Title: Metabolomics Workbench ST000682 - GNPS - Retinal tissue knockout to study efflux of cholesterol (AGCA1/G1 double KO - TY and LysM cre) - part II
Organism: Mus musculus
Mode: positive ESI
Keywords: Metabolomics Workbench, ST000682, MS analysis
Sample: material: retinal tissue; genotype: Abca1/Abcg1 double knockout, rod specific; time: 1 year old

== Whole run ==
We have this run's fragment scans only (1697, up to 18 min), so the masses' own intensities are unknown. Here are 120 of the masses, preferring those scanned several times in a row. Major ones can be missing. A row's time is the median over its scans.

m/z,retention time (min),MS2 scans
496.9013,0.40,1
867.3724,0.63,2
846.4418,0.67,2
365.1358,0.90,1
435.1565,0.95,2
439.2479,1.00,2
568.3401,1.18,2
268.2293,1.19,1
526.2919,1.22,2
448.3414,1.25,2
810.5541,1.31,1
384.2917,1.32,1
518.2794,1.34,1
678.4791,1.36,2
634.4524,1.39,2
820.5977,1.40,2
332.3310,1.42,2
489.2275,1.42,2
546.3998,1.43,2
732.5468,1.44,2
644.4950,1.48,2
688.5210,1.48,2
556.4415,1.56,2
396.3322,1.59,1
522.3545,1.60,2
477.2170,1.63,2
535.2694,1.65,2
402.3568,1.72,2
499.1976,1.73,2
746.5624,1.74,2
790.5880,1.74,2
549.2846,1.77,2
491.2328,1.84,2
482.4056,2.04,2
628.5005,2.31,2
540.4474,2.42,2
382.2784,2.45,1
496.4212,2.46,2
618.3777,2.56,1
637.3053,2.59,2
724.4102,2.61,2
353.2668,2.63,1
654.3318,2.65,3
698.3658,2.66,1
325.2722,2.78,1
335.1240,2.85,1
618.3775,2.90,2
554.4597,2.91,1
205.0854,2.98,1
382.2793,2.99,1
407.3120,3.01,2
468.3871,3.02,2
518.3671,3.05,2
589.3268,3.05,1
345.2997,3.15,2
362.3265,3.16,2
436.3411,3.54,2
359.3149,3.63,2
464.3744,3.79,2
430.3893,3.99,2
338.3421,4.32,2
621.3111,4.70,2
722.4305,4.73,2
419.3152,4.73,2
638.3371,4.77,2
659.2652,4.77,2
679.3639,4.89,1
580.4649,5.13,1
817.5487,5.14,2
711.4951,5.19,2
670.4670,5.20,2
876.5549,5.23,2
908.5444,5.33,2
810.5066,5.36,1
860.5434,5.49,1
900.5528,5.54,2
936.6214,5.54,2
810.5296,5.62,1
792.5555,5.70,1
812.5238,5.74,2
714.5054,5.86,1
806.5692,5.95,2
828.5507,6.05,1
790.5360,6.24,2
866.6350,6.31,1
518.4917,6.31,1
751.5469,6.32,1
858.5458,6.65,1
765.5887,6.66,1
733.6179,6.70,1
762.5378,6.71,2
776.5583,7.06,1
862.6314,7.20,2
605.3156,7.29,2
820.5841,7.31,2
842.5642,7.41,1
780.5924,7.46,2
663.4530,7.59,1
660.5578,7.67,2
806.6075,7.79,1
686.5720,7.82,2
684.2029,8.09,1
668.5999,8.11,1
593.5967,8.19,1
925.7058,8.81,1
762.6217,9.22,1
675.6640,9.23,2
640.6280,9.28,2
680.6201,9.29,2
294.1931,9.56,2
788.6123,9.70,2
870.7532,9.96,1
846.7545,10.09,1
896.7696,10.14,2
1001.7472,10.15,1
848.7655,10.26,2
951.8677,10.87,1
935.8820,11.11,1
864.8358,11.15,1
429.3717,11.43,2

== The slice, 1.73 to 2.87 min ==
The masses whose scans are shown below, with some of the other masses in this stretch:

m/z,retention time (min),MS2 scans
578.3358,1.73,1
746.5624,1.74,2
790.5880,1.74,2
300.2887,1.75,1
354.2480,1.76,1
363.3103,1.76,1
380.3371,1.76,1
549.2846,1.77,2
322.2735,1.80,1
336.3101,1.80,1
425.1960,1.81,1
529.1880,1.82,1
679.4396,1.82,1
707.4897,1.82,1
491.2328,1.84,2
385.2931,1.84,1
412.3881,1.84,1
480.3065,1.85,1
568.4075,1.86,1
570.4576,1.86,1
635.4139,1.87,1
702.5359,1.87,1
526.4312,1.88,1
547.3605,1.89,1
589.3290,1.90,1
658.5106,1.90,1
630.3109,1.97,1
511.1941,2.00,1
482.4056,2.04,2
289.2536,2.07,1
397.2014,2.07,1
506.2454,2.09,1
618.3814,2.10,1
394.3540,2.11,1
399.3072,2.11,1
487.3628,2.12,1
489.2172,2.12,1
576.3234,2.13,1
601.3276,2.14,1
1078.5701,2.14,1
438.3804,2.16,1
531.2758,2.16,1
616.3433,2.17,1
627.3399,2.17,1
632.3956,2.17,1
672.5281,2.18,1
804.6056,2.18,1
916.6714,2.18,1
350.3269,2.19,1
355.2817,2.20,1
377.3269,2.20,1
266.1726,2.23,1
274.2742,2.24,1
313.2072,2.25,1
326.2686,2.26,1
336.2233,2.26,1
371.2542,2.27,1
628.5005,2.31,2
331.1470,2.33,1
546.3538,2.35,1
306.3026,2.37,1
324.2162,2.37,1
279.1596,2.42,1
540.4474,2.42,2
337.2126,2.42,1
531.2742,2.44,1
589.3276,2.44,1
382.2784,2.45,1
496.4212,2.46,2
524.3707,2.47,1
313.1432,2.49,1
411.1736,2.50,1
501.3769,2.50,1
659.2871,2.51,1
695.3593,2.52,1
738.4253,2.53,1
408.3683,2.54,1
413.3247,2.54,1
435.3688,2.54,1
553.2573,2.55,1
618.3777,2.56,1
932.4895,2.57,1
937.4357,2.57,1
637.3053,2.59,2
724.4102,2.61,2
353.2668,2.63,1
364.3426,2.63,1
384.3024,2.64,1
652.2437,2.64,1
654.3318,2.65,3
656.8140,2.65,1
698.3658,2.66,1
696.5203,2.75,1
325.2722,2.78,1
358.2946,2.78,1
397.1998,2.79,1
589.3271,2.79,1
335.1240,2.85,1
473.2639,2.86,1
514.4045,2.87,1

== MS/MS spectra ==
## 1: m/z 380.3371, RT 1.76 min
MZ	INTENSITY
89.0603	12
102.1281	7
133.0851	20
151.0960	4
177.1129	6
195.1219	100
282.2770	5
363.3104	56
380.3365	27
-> Likely 3,6,9,12-Tetraoxatetracosan-1-ol, CCCCCCCCCCCCOCCOCCOCCOCCO or a close isomer (C20H42O5, [M+NH4]+). Likely class: Organooxygen compounds.
Assigned peaks: 151.0960 C6H15O4+; 195.1219 C8H19O5+ loss of C12H27N; 363.3104 C20H43O5+ loss of NH3; 380.3365 C20H46NO5+ (precursor)

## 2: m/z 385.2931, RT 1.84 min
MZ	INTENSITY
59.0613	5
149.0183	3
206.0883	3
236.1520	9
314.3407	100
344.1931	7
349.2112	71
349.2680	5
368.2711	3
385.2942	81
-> Comes out with scan 1, and together they fit one molecule, C20H42O5, as [M+NH4]+ there and [M+Na]+ here. The ion is then C20H42NaO5+.

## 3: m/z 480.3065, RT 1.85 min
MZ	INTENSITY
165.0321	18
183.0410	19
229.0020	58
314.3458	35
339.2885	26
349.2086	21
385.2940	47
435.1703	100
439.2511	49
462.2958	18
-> Best ion formula, uncertain: C23H47NO7P+. This scan alone may not settle the call.

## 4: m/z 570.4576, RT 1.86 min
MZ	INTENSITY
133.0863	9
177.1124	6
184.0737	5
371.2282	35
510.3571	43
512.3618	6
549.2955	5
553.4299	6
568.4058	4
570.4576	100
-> Likely formula C29H60O9 ([M+NH4]+, ion C29H64NO9+). This scan alone may not settle the call.
Assigned peaks: 133.0863 C6H13O3+; 177.1124 C8H17O4+; 371.2282 C16H35O9+ loss of C13H29N; 553.4299 C29H61O9+ loss of NH3; 570.4576 C29H64NO9+ (precursor)
Possible structures for C29H60O9 [M+NH4]+ (probability): CCCCCCCCCCCC(C)OCCOCCOCCOCCOCCOCCOCCOCCO: 0.19; CCCCCCCCCCCCCOCCOCCOCCOCCOCCOCCOCCOCCO: 0.05; none of these: 0.76

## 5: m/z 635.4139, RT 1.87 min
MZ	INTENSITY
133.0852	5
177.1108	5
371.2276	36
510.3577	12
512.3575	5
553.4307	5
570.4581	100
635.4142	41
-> Best ion formula, uncertain: C31H64KO10+. This ion alone may not settle the call. Much of the strong signal is not assigned to this ion.

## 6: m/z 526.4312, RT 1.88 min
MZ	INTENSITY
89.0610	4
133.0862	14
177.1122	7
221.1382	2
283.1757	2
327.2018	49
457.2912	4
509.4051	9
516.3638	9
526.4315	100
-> Likely formula C27H56O8 ([M+NH4]+, ion C27H60NO8+). Likely class: Organooxygen compounds.
Assigned peaks: 283.1757 C12H27O7+; 327.2018 C14H31O8+ loss of C13H29N; 509.4051 C27H57O8+ loss of NH3; 526.4315 C27H60NO8+ (precursor)

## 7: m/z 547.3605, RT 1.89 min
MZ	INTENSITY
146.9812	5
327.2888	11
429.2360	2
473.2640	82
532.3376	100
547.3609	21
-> Comes out with scan 6, and the two masses fit one molecule, C27H56O8, as [M+NH4]+ there and [M+K]+ here. The ion is then C27H56KO8+.
Assigned peaks: 327.2888 C20H39O3+; 547.3609 C27H56KO8+ (precursor)

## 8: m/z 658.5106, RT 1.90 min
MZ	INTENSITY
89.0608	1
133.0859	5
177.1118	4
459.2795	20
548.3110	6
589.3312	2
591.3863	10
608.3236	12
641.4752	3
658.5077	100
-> Likely formula C33H68O11 ([M+NH4]+, ion C33H72NO11+).

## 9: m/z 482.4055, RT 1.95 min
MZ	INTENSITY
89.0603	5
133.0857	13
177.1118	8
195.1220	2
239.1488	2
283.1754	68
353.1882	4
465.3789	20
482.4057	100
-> Likely formula C25H52O7 ([M+NH4]+, ion C25H56NO7+). Likely class: Organooxygen compounds.
Assigned peaks: 283.1754 C12H27O7+ loss of C13H29N; 465.3789 C25H53O7+ loss of NH3; 482.4057 C25H56NO7+ (precursor)
Possible structures for C25H52O7 [M+NH4]+ (probability): CCCCCCCCCCCCCOCCOCCOCCOCCOCCOCCO: 0.22; CCCCCCCCCCCC(C)OCCOCCOCCOCCOCCOCCO (in silico): 0.10; none of these: 0.68

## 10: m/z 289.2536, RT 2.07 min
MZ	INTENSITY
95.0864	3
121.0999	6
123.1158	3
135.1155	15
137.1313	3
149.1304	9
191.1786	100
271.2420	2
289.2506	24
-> The ion is C20H33O+.
Assigned peaks: 191.1786 C14H23+ loss of C6H10O; 289.2506 C20H33O+ (precursor)

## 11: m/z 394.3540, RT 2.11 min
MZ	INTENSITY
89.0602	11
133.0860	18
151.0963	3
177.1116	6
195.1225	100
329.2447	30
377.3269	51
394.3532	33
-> Likely formula C21H44O5 ([M+NH4]+, ion C21H48NO5+). Likely class: Organooxygen compounds.
Assigned peaks: 195.1225 C8H19O5+ loss of C13H29N; 377.3269 C21H45O5+ loss of NH3; 394.3532 C21H48NO5+ (precursor)
Possible structures for C21H44O5 [M+NH4]+ (probability): 2-[2-[2-(2-tridecoxyethoxy)ethoxy]ethoxy]ethanol, CCCCCCCCCCCCCOCCOCCOCCOCCO: 0.26; 2-[2-[2-[2-(11-methyldodecoxy)ethoxy]ethoxy]ethoxy]ethanol, CC(C)CCCCCCCCCCOCCOCCOCCOCCO: 0.03; none of these: 0.71

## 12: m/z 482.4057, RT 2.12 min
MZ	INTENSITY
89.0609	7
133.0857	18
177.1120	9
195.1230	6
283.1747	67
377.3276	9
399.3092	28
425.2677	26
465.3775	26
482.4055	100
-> Likely formula C25H52O7 ([M+NH4]+, ion C25H56NO7+). Likely class: Organooxygen compounds.
Assigned peaks: 195.1230 C8H19O5+; 283.1747 C12H27O7+ loss of C13H29N; 377.3276 C21H45O5+ loss of C4H11NO2; 465.3775 C25H53O7+ loss of NH3; 482.4055 C25H56NO7+ (precursor)
Possible structures for C25H52O7 [M+NH4]+ (probability): CCCCCCCCCCCCCOCCOCCOCCOCCOCCOCCO: 0.42; CC(C)CCCCCCCCCCOCCOCCOCCOCCOCCOCCO: 0.05; none of these: 0.53

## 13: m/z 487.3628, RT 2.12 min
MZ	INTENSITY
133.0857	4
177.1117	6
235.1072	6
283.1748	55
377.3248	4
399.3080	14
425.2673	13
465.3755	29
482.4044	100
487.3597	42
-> Best ion formula, uncertain: C25H52NaO7+. Much of the strong signal is not assigned to this ion.

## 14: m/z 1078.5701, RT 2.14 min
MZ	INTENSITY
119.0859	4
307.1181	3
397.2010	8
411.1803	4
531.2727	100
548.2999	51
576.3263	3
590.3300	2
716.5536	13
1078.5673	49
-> Best ion formula, uncertain: C66H80NO12+. This ion alone may not settle the call. Much of the strong signal is not assigned to this ion.

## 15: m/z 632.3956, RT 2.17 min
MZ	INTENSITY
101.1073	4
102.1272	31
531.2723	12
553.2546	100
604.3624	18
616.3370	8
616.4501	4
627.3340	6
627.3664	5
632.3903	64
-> Losses from the precursor: C2H4 to 604.3624. Small ions: 102.1272 C6H16N+.

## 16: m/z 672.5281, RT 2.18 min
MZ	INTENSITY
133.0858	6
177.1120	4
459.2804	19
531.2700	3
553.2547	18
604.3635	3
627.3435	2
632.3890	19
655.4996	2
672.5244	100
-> Best ion formula, uncertain: C34H74NO11+. This scan alone may not settle the call.

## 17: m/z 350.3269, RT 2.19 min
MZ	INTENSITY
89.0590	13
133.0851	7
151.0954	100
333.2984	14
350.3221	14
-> [M+NH4]+ of C19H40O4; a weak lead is 2-[2-(2-tridecoxyethoxy)ethoxy]ethanol, CCCCCCCCCCCCCOCCOCCOCCO or something close to it. Likely class: Organooxygen compounds.
Assigned peaks: 151.0954 C6H15O4+ loss of C13H29N; 333.2984 C19H41O4+ loss of NH3; 350.3221 C19H44NO4+ (precursor)

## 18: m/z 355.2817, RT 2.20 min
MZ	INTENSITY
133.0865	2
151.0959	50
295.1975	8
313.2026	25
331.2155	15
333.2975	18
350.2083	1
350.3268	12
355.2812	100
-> Elutes with scan 17, and together they fit one molecule, C19H40O4, as [M+NH4]+ there and [M+Na]+ here. So this ion is probably C19H40NaO4+.

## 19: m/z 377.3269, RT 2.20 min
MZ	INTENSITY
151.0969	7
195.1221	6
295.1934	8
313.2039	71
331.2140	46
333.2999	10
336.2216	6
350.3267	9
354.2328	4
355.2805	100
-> Best ion formula, uncertain: C21H45O5+. This scan alone may not settle the call. Much of the strong signal is not assigned to this ion.

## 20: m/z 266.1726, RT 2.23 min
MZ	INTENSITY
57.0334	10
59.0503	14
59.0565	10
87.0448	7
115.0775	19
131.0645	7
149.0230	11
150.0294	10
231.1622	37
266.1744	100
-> Small ions: 87.0448 C4H7O2+, 57.0334 C3H5O+.

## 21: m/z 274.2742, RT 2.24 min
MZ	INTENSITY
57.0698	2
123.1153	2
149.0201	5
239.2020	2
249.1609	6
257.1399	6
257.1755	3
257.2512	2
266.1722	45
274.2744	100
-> Best ion formula, uncertain: C16H36NO2+.

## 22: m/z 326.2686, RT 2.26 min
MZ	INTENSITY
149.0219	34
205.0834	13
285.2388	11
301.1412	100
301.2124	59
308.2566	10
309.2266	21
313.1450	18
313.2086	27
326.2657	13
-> Best ion formula, uncertain: C19H36NO3+. Much of the strong signal is not assigned to this ion.

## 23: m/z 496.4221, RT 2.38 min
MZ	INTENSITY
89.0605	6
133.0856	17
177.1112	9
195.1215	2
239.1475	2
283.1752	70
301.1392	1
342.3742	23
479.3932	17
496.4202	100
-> The ion is C26H58NO7+. Likely class: Organooxygen compounds.
Assigned peaks: 283.1752 C12H27O7+; 342.3742 C22H48NO+ loss of C4H10O6; 479.3932 C26H55O7+ loss of NH3; 496.4202 C26H58NO7+ (precursor)

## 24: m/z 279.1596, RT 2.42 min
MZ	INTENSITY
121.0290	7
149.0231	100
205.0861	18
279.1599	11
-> [M+H]+ of C16H22O4; a weak lead is Dibutyl phthalate, CCCCOC(=O)c1ccccc1C(=O)OCCCC or something close to it. Likely class: Benzene and substituted derivatives.
Assigned peaks: 121.0290 C7H5O2+ loss of C9H18O2; 149.0231 C8H5O3+ loss of C8H18O; 205.0861 C12H13O3+ loss of C4H10O; 279.1599 C16H23O4+ (precursor)
Possible structures for C16H22O4 [M+H]+ (probability): Dibutyl phthalate, CCCCOC(=O)c1ccccc1C(=O)OCCCC: 0.41; Octyl hydrogen phthalate, CCCCCCCCOC(=O)c1ccccc1C(=O)O: 0.08; Butyl isobutyl phthalate, CCCCOC(=O)c1ccccc1C(=O)OCC(C)C: 0.08; Diisobutyl phthalate, CC(C)COC(=O)c1ccccc1C(=O)OCC(C)C: 0.06; none of these: 0.37

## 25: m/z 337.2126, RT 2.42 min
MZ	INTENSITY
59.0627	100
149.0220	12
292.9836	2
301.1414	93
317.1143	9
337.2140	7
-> Reads as metal adduct ion.

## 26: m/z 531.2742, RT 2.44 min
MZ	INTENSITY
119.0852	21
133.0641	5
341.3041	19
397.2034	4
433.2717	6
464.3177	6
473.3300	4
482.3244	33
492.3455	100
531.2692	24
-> Best ion formula, uncertain: C33H39O6+. This ion alone may not settle the call. Much of the strong signal is not assigned to this ion.

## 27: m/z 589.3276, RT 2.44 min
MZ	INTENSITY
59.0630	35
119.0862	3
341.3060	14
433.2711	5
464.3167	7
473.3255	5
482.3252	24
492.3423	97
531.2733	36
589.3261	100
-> Best ion formula, uncertain: C35H45N2O6+. This ion alone may not settle the call.

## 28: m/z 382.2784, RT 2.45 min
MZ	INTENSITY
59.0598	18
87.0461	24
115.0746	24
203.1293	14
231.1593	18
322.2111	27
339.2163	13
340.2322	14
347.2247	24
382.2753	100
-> Losses from the precursor: C3H6 to 340.2322. Small ions: 59.0598 C2H7N2+.

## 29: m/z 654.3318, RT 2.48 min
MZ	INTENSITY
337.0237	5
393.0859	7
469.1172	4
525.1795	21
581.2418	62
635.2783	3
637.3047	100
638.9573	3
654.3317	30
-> Tentatively CC(C)(C)c1ccc(OP2(=O)OCC3(CO2)COP(=O)(Oc2ccc(C(C)(C)C)cc2C(C)(C)C)OC3)c(C(C)(C)C)c1 (C33H50O8P2, [M+NH4]+).
Assigned peaks: 393.0859 C15H23O8P2+; 469.1172 C21H27O8P2+ loss of C12H27N; 525.1795 C25H35O8P2+ loss of C8H19N; 581.2418 C29H43O8P2+ loss of C4H11N; 637.3047 C33H51O8P2+ loss of NH3; 654.3317 C33H54NO8P2+ (precursor)
Possible structures for C33H50O8P2 [M+NH4]+ (probability): CC(C)(C)c1ccc(OP2(=O)OCC3(CO2)COP(=O)(Oc2ccc(C(C)(C)C)cc2C(C)(C)C)OC3)c(C(C)(C)C)c1: 0.63; none of these: 0.37

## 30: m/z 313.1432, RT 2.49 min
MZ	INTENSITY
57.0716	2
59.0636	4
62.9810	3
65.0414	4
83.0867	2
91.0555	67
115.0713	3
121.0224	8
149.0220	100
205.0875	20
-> The ion is C19H21O4+. This scan alone may not settle the call.

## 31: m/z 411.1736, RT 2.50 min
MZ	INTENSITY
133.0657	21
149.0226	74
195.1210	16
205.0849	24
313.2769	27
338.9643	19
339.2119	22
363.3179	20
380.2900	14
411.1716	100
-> The ion is C22H29ClFO4+. This scan alone may not settle the call.

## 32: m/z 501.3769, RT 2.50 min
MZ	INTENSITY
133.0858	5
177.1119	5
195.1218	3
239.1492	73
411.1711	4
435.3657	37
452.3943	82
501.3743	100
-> Best ion formula, uncertain: C26H54NaO7+. This scan alone may not settle the call.
Assigned peaks: 239.1492 C10H23O6+; 435.3657 C24H51O6+ loss of C2H3NaO; 501.3743 C26H54NaO7+ (precursor)

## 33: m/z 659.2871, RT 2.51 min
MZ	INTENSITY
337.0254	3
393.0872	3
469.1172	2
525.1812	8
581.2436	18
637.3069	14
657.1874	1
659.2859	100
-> Best ion formula, uncertain: C33H50NaO8P2+.
Assigned peaks: 525.1812 C25H35O8P2+ loss of C8H15Na; 581.2436 C29H43O8P2+ loss of C4H7Na; 659.2859 C33H50NaO8P2+ (precursor)
Possible structures for C33H50O8P2 [M+Na]+ (probability): CC(C)(C)c1ccc(OP2(=O)OCC3(CO2)COP(=O)(Oc2ccc(C(C)(C)C)cc2C(C)(C)C)OC3)c(C(C)(C)C)c1: 0.48; none of these: 0.52

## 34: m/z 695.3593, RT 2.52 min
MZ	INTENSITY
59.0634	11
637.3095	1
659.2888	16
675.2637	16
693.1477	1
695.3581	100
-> Best ion formula, uncertain: C35H57N2O8P2+. This ion alone may not settle the call.

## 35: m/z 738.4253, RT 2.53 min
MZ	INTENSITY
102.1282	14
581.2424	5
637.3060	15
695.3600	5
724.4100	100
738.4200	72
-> Small ions: 102.1282 C6H16N+. Candidate ion formulas, none certain: C35H64NO15+ 0.26.

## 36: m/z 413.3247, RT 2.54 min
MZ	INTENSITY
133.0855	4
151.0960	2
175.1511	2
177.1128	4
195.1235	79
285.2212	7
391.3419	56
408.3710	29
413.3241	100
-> The ion is C22H46NaO5+. This ion alone may not settle the call.

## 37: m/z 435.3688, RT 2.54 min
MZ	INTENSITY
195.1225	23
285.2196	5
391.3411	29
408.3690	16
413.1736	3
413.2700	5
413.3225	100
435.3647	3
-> Best ion formula, uncertain: C24H51O6+. This ion alone may not settle the call. Much of the strong signal is not assigned to this ion.

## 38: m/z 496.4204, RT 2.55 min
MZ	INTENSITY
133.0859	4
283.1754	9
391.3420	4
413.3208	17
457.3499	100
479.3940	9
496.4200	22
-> Likely formula C26H54O7 ([M+NH4]+, ion C26H58NO7+). Much of the strong signal is not assigned to this ion.

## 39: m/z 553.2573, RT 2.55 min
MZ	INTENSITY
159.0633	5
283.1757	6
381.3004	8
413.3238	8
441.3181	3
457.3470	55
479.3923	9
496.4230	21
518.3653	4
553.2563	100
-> Best ion formula, uncertain: C33H38NaO6+. This ion alone may not settle the call.

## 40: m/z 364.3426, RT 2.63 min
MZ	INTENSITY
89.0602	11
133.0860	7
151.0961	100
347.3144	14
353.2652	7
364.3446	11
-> [M+NH4]+ of C20H42O4; a weak lead is 2-[2-(2-tetradecoxyethoxy)ethoxy]ethanol, CCCCCCCCCCCCCCOCCOCCOCCO or something close to it. Likely class: Organooxygen compounds.
Assigned peaks: 151.0961 C6H15O4+; 347.3144 C20H43O4+ loss of NH3; 364.3446 C20H46NO4+ (precursor)

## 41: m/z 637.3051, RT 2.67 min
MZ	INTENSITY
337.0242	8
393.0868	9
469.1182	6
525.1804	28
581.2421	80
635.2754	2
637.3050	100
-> Elutes with scan 29, and together they fit one molecule, C33H50O8P2, as [M+NH4]+ there and [M+H]+ here. So this ion is probably C33H51O8P2+.
Assigned peaks: 393.0868 C15H23O8P2+; 469.1182 C21H27O8P2+ loss of C12H24; 525.1804 C25H35O8P2+ loss of C8H16; 581.2421 C29H43O8P2+ loss of C4H8; 637.3050 C33H51O8P2+ (precursor)

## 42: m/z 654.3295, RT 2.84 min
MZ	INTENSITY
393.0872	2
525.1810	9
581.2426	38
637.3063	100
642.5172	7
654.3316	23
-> Tentatively CC(C)(C)c1ccc(OP2(=O)OCC3(CO2)COP(=O)(Oc2ccc(C(C)(C)C)cc2C(C)(C)C)OC3)c(C(C)(C)C)c1 (C33H50O8P2, [M+NH4]+).
Assigned peaks: 525.1810 C25H35O8P2+ loss of C8H19N; 581.2426 C29H43O8P2+ loss of C4H11N; 637.3063 C33H51O8P2+ loss of NH3; 654.3316 C33H54NO8P2+ (precursor)
Possible structures for C33H50O8P2 [M+NH4]+ (probability): CC(C)(C)c1ccc(OP2(=O)OCC3(CO2)COP(=O)(Oc2ccc(C(C)(C)C)cc2C(C)(C)C)OC3)c(C(C)(C)C)c1: 0.63; none of these: 0.37

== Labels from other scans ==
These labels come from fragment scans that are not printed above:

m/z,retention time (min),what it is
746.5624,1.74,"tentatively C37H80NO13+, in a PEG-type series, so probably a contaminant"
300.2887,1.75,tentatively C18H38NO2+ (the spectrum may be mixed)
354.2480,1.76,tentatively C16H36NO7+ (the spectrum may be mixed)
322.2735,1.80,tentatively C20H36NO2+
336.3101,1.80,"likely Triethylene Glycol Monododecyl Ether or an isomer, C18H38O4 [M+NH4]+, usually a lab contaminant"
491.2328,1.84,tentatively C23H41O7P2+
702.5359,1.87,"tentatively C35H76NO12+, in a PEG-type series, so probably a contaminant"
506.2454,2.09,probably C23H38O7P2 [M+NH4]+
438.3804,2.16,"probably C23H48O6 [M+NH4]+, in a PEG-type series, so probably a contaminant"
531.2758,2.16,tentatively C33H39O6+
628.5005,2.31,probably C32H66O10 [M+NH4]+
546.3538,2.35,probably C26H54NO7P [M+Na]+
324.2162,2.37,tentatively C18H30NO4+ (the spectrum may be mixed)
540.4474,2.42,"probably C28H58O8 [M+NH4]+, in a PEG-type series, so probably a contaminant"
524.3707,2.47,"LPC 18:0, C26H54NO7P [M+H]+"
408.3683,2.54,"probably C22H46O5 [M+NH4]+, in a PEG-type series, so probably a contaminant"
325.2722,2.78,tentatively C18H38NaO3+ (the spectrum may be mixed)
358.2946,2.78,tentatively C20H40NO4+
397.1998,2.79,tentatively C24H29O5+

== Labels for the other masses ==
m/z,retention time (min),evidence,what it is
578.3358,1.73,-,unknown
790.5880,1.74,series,"likely a PEG-type polymer or detergent, one of a series with steps of C2H4O"
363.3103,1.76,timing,"probably [M+H]+ of the molecule that gives 380.3371 (likely 3,6,9,12-Tetraoxatetracosan-1-ol or an isomer), usually a lab contaminant"
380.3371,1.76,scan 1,"likely 3,6,9,12-Tetraoxatetracosan-1-ol or an isomer, C20H42O5 [M+NH4]+, usually a lab contaminant"
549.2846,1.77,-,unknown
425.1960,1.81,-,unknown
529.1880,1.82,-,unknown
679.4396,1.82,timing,"probably [M+K]+ of the molecule that gives 658.5106 (C33H68O11), in a PEG-type series, so probably a contaminant"
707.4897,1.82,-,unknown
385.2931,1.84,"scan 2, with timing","probably [M+Na]+ of the molecule that gives 380.3371 (likely 3,6,9,12-Tetraoxatetracosan-1-ol or an isomer), usually a lab contaminant"
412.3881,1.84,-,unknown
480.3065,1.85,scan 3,tentatively C23H47NO7P+
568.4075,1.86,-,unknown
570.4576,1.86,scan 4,"probably C29H60O9 [M+NH4]+, in a PEG-type series, so probably a contaminant"
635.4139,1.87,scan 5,"tentatively C31H64KO10+ (the spectrum may be mixed), in a PEG-type series, so probably a contaminant"
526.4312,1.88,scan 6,"probably C27H56O8 [M+NH4]+, in a PEG-type series, so probably a contaminant"
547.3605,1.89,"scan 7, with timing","probably [M+K]+ of the molecule that gives 526.4312 (C27H56O8), in a PEG-type series, so probably a contaminant"
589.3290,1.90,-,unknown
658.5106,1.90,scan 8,"probably C33H68O11 [M+NH4]+, in a PEG-type series, so probably a contaminant"
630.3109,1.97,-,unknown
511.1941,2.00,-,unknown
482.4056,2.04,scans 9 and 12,"probably C25H52O7 [M+NH4]+, in a PEG-type series, so probably a contaminant"
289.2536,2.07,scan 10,C20H33O+
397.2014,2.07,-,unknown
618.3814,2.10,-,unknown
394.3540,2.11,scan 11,"probably C21H44O5 [M+NH4]+, in a PEG-type series, so probably a contaminant"
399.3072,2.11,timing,"probably [M+Na]+ of the molecule that gives 394.3540 (C21H44O5), in a PEG-type series, so probably a contaminant"
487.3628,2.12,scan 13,tentatively C25H52NaO7+ (the spectrum may be mixed)
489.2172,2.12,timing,probably [M+H]+ of the molecule that gives 506.2454 (C23H38O7P2)
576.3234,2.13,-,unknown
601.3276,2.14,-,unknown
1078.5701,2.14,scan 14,tentatively C66H80NO12+ (the spectrum may be mixed)
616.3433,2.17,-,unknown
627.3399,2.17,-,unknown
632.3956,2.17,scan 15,unknown
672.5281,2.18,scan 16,tentatively C34H74NO11+
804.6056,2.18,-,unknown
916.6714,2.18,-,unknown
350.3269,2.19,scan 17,"tentatively 2-[2-(2-tridecoxyethoxy)ethoxy]ethanol or an isomer, C19H40O4 [M+NH4]+, usually a lab contaminant"
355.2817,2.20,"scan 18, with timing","probably [M+Na]+ of the molecule that gives 350.3269 (tentatively 2-[2-(2-tridecoxyethoxy)ethoxy]ethanol or an isomer), usually a lab contaminant"
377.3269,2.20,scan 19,tentatively C21H45O5+ (the spectrum may be mixed)
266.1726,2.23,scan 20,unknown
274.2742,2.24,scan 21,tentatively C16H36NO2+
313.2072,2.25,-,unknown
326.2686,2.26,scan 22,tentatively C19H36NO3+ (the spectrum may be mixed)
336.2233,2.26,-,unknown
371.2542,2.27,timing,"probably [M+K]+ of the molecule that gives 350.3269 (tentatively 2-[2-(2-tridecoxyethoxy)ethoxy]ethanol or an isomer), usually a lab contaminant"
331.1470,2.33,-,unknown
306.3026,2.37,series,"likely a PEG-type polymer or detergent, one of a series with steps of C2H4O"
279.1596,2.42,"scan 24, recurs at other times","tentatively Dibutyl phthalate or an isomer, C16H22O4 [M+H]+, usually a lab contaminant (perhaps background, or a peak's tail)"
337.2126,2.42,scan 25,probably a metal adduct ion
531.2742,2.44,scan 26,tentatively C33H39O6+ (the spectrum may be mixed)
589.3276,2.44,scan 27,tentatively C35H45N2O6+
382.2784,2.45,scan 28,unknown
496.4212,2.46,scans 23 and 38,"probably C26H54O7 [M+NH4]+ (the spectrum may be mixed), in a PEG-type series, so probably a contaminant"
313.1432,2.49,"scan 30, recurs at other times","probably C19H21O4+ (perhaps background, or a peak's tail)"
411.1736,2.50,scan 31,probably C22H29ClFO4+
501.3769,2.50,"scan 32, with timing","probably [M+Na]+ of the molecule that gives 496.4212 (C26H54O7), in a PEG-type series, so probably a contaminant"
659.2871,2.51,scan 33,tentatively C33H50NaO8P2+
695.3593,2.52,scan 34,tentatively C35H57N2O8P2+
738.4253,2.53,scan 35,unknown
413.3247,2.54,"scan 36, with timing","probably [M+Na]+ of the molecule that gives 408.3683 (C22H46O5), in a PEG-type series, so probably a contaminant"
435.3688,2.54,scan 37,tentatively C24H51O6+ (the spectrum may be mixed)
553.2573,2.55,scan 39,tentatively C33H38NaO6+
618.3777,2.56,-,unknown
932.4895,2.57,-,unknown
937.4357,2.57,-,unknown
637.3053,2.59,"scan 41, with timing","probably [M+H]+ of the molecule that gives 654.3318 (C33H50O8P2), usually a lab contaminant"
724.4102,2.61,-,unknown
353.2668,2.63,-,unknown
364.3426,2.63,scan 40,"tentatively 2-[2-(2-tetradecoxyethoxy)ethoxy]ethanol or an isomer, C20H42O4 [M+NH4]+, usually a lab contaminant"
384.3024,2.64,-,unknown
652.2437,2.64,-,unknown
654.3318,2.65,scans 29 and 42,"tentatively CC(C)(C)c1ccc(OP2(=O)OCC3(CO2)COP(=O)(Oc2ccc(C(C)(C)C)cc2C(C)(C)C)OC3)c(C(C)(C)C)c1, C33H50O8P2 [M+NH4]+, usually a lab contaminant"
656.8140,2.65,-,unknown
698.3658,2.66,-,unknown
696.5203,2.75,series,"likely a PEG-type polymer or detergent, one of a series with steps of C2H4O"
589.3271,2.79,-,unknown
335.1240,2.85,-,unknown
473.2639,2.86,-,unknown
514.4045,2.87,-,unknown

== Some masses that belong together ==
- At 1.76 min, 3 masses probably come from one molecule, likely 3,6,9,12-Tetraoxatetracosan-1-ol or an isomer (C20H42O5), usually a lab contaminant: 380.3371 [M+NH4]+, 363.3103 [M+H]+ and 385.2931 [M+Na]+.
- At 1.88 min, 2 masses probably come from one molecule, C27H56O8, in a PEG-type series, so probably a contaminant: 526.4312 [M+NH4]+ and 547.3605 [M+K]+.
- At 1.90 min, 2 masses probably come from one molecule, C33H68O11, in a PEG-type series, so probably a contaminant: 658.5106 [M+NH4]+ and 679.4396 [M+K]+.
- At 2.09 min, 2 masses probably come from one molecule, C23H38O7P2: 506.2454 [M+NH4]+ and 489.2172 [M+H]+.
- At 2.11 min, 2 masses probably come from one molecule, C21H44O5, in a PEG-type series, so probably a contaminant: 394.3540 [M+NH4]+ and 399.3072 [M+Na]+.
- At 2.19 min, 3 masses probably come from one molecule, tentatively 2-[2-(2-tridecoxyethoxy)ethoxy]ethanol or an isomer (C19H40O4), usually a lab contaminant: 350.3269 [M+NH4]+, 355.2817 [M+Na]+ and 371.2542 [M+K]+.
- At 2.46 min, 2 masses probably come from one molecule, C26H54O7, in a PEG-type series, so probably a contaminant: 496.4212 [M+NH4]+ and 501.3769 [M+Na]+.
- At 2.54 min, 2 masses probably come from one molecule, C22H46O5, in a PEG-type series, so probably a contaminant: 408.3683 [M+NH4]+ and 413.3247 [M+Na]+.
- At 2.65 min, 2 masses probably come from one molecule, tentatively CC(C)(C)c1ccc(OP2(=O)OCC3(CO2)COP(=O)(Oc2ccc(C(C)(C)C)cc2C(C)(C)C)OC3)c(C(C)(C)C)c1 (C33H50O8P2), usually a lab contaminant: 654.3318 [M+NH4]+ and 637.3053 [M+H]+.